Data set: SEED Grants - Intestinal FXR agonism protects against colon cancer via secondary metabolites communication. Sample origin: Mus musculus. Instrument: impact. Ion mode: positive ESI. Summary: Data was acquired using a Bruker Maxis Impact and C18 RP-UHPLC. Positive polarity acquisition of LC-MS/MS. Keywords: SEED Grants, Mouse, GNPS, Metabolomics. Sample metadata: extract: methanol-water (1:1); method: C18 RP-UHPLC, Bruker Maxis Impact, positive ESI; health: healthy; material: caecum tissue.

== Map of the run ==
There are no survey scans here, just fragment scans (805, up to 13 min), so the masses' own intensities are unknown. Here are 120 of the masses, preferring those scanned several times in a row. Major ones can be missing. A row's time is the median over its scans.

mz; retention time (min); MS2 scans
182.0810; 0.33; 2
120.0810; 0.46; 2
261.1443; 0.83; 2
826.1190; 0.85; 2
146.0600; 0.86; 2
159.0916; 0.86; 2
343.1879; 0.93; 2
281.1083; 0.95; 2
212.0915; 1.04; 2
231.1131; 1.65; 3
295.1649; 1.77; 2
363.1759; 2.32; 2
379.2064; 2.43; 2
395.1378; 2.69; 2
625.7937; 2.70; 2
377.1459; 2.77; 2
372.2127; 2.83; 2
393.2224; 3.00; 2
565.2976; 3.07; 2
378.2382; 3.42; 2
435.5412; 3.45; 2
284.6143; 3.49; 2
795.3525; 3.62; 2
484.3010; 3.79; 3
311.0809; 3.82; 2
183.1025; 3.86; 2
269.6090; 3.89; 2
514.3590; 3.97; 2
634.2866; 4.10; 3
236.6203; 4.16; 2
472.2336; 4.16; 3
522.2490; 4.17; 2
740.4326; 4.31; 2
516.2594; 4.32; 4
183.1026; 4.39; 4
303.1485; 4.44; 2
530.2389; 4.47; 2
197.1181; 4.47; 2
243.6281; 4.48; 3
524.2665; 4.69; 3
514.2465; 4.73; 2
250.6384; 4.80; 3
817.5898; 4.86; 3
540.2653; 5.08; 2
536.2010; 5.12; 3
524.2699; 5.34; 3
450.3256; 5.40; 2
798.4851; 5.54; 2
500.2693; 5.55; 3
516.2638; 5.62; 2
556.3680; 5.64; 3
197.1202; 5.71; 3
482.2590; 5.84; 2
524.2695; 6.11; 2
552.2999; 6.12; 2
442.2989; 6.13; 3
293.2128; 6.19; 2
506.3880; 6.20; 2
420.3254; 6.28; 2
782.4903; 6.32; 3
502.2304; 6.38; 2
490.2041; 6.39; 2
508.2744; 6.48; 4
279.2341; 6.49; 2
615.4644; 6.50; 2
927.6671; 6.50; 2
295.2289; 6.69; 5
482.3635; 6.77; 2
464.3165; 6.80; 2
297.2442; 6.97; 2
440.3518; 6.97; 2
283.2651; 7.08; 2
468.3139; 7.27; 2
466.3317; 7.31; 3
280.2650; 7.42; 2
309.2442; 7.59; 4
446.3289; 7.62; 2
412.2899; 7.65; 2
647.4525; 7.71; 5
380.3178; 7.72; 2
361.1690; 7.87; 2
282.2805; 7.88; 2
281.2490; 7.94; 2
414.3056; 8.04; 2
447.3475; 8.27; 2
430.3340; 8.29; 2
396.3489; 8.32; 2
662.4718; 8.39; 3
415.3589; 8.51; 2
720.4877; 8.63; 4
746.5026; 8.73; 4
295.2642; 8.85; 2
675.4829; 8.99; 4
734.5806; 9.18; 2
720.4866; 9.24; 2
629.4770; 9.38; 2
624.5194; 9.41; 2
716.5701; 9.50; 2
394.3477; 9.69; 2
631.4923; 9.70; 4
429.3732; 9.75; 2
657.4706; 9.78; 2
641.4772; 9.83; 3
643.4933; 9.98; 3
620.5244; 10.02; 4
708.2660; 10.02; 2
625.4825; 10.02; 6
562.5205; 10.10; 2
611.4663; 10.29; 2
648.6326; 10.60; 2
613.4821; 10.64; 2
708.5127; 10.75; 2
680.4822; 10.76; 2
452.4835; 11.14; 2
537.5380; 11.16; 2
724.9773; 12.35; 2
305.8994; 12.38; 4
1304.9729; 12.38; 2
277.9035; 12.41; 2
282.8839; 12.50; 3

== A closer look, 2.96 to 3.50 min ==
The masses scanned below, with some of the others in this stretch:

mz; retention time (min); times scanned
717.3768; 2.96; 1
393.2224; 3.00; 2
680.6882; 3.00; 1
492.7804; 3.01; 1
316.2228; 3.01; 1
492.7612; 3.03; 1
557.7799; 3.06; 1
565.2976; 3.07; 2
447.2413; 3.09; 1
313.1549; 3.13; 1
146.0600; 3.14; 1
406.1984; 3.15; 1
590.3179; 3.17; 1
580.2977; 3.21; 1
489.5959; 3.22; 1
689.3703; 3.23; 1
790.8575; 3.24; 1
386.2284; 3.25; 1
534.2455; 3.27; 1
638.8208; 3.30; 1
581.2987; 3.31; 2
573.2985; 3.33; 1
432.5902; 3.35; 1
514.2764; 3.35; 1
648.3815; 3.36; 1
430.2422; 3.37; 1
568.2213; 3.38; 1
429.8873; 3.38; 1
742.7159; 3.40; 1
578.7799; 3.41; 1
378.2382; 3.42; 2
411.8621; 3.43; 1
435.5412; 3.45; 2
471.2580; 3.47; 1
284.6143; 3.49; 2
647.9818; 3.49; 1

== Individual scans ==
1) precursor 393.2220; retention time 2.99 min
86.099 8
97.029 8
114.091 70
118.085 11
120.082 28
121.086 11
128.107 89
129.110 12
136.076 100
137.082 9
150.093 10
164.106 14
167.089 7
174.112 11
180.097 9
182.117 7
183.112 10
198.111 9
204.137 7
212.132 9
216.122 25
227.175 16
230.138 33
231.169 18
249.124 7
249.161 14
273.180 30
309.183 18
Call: Neutral losses: C6H10O5 to 231.169. Ion C17H33N2O8+, likely [M+H]+ of C17H32N2O8; structure open. This scan alone may not settle the call.

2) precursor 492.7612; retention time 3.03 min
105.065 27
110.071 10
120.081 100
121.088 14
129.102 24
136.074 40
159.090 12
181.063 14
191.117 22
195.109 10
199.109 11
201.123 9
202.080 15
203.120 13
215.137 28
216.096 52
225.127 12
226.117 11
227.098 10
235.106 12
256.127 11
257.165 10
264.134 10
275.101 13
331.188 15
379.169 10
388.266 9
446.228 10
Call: Low-mass fragments fit 105.065 C3H9N2O2+.

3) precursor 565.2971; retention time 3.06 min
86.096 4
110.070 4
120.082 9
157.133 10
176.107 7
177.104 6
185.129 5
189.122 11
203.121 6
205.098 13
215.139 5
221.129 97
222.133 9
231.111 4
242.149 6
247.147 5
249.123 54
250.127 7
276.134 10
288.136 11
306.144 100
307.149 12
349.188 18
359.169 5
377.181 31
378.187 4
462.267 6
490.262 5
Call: Ion C26H41N6O8+, likely [M+H]+ of C26H40N6O8; structure open. Class: Polypeptides.

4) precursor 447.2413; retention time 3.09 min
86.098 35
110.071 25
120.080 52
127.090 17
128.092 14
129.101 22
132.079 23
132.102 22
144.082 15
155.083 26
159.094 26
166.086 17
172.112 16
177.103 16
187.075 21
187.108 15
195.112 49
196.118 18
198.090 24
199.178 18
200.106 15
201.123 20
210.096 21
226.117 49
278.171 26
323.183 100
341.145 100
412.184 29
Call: Low-mass fragments fit 86.098 C5H12N+.

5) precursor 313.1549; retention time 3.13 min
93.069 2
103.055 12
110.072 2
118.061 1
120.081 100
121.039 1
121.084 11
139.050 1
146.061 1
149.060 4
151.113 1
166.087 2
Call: [M+H]+ of C18H20N2O3: Phe-Phe, NC(Cc1ccccc1)C(=O)NC(Cc1ccccc1)C(=O)O, or an isomer much like it. Class: Carboxylic acids and derivatives.

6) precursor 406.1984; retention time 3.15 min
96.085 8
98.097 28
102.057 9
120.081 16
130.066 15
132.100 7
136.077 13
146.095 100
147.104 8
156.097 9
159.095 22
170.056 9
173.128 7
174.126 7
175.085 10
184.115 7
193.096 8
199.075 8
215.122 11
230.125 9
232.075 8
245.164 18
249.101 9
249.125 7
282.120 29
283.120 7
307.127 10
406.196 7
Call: Ion C20H28N3O6+, likely [M+H]+ of C20H27N3O6; structure open. This scan alone may not settle the call.
Possible structures for C20H27N3O6 [M+H]+ (probability):
Febarbamate, CCCCOCC(CN1C(=O)NC(=O)C(CC)(c2ccccc2)C1=O)OC(N)=O, p=0.34
CC(C)(C)OC(=O)N1CC(c2ccccc2)CC1C(=O)NC(CC(N)=O)C(=O)O (in silico), p=0.04
other, p=0.62

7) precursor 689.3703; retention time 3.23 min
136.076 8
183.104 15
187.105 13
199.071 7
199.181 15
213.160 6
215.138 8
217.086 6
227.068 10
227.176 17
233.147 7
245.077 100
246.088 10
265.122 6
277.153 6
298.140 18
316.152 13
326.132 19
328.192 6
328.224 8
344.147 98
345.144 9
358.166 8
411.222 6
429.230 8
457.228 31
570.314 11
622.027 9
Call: Ion C30H53N6O12+, likely [M+H]+ of C30H52N6O12; structure open.

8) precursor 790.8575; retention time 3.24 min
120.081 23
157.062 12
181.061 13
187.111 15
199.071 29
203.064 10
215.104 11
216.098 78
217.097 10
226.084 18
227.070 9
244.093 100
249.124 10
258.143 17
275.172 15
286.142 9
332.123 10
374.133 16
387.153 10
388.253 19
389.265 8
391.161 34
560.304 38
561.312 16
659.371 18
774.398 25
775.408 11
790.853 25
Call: No confident match or formula.

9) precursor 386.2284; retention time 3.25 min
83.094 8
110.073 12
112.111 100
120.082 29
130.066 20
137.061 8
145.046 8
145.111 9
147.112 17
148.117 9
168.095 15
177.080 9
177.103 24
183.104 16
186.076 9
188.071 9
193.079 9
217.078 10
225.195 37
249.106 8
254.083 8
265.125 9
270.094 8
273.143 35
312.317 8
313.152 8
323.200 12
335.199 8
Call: Ion formula probably C18H32N3O6+. This scan alone may not settle the call.

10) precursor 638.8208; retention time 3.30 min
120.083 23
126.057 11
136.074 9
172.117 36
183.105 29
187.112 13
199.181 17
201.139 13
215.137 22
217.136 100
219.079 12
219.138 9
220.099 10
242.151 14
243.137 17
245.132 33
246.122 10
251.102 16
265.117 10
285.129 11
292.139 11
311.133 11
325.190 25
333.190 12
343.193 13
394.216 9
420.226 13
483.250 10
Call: Low-mass fragments fit 126.057 C6H8NO2+.

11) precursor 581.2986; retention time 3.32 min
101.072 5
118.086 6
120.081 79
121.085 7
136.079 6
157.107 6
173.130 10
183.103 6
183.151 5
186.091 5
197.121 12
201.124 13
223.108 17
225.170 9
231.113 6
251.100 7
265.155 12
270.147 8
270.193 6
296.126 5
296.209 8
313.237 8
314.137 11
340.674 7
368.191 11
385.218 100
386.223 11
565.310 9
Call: Low-mass fragments fit 118.086 C5H12NO2+, 101.072 C4H9N2O+.

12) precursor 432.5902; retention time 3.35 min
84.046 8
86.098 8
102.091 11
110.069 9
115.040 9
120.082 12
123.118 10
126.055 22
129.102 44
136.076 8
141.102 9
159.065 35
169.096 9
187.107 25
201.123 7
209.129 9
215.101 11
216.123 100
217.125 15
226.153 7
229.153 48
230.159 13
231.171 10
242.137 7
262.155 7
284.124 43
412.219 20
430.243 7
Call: Low-mass fragments fit 86.098 C5H12N+, 84.046 C4H6NO+.

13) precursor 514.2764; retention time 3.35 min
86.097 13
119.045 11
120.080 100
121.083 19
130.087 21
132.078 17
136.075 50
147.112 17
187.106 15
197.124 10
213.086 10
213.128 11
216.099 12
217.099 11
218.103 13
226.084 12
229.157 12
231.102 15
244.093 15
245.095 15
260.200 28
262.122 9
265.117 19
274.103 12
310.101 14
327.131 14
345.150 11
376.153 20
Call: Low-mass fragments fit 147.112 C6H15N2O2+, 86.097 C5H12N+.

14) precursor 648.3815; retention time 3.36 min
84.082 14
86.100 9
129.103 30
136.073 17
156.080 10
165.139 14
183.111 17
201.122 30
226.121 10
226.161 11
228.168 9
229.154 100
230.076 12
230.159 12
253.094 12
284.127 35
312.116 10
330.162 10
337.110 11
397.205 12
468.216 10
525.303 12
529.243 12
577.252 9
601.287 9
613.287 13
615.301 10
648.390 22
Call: Low-mass fragments fit 84.082 C5H10N+.

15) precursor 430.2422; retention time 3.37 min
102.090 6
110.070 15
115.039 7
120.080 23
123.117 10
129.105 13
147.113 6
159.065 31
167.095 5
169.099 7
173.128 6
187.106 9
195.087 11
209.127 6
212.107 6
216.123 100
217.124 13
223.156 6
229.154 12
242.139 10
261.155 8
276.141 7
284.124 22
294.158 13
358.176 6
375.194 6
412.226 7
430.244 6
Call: Ion formula probably C21H36NO8+. This scan alone may not settle the call.

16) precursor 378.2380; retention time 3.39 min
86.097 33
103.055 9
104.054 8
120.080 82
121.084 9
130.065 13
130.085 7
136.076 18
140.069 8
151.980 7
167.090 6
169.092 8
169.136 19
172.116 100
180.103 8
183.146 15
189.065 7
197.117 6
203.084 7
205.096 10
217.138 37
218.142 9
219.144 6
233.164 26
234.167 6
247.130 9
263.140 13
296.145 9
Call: Ion C20H32N3O4+, likely [M+H]+ of C20H31N3O4; structure open. This scan alone may not settle the call.
Possible structures for C20H31N3O4 [M+H]+ (probability):
Phe-Val-Ile, CCC(C)C(NC(=O)C(NC(=O)C(N)Cc1ccccc1)C(C)C)C(=O)O, p=0.19
Phe-Ile-Val, CCC(C)C(NC(=O)C(N)Cc1ccccc1)C(=O)NC(C(=O)O)C(C)C, p=0.05
Phe-Val-Leu, CC(C)CC(NC(=O)C(NC(=O)C(N)Cc1ccccc1)C(C)C)C(=O)O, p=0.04
Val-Phe-Ile, CCC(C)C(NC(=O)C(Cc1ccccc1)NC(=O)C(N)C(C)C)C(=O)O, p=0.04
other, p=0.68

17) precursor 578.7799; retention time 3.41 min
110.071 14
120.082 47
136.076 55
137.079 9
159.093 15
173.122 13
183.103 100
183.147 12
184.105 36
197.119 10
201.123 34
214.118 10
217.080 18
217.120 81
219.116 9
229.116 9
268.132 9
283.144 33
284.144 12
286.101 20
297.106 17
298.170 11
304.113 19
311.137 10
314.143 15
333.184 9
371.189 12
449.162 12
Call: Low-mass fragments fit 120.082 C8H10N+.

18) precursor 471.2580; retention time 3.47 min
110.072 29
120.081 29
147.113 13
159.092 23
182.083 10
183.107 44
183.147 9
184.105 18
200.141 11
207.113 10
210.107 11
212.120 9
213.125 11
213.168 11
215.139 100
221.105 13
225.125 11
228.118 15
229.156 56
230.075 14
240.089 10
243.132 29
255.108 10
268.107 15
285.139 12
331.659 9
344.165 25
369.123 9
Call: Ion formula probably C20H35N6O7+. The call may need more than this one scan.
Possible structures for C20H34N6O7 [M+H]+ (probability):
CC(C)CC(NC(=O)C(CCC(N)=O)NC(=O)C1CCCN1C(=O)C(N)CC(N)=O)C(=O)O (in silico), p=0.06
CCC(C)C(NC(=O)C(CCC(N)=O)NC(=O)C1CCCN1C(=O)C(N)CC(N)=O)C(=O)O (in silico), p=0.04
other, p=0.90

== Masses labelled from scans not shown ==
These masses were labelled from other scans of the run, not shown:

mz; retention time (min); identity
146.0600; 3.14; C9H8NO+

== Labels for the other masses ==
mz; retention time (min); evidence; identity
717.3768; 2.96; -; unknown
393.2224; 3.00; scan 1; probably C17H32N2O8 [M+H]+
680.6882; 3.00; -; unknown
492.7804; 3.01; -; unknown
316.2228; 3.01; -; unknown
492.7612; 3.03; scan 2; unknown
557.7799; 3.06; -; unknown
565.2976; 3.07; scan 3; probably C26H40N6O8 [M+H]+
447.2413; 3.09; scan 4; unknown
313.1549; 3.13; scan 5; Phe-Phe or an isomer, C18H20N2O3 [M+H]+
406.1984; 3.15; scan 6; probably C20H27N3O6 [M+H]+
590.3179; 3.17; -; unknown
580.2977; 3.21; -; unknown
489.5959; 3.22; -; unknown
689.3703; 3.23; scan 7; probably C30H52N6O12 [M+H]+
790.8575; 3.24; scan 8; unknown
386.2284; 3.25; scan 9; tentatively C18H32N3O6+
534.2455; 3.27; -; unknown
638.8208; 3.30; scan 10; unknown
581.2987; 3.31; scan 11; unknown
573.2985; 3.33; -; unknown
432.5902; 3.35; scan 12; unknown
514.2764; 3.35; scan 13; unknown
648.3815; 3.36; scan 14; unknown
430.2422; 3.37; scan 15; tentatively C21H36NO8+
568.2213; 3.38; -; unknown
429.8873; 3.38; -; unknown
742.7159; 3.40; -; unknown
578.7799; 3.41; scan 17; unknown
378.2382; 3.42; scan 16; probably C20H31N3O4 [M+H]+
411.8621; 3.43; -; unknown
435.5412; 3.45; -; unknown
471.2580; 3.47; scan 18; tentatively C20H35N6O7+
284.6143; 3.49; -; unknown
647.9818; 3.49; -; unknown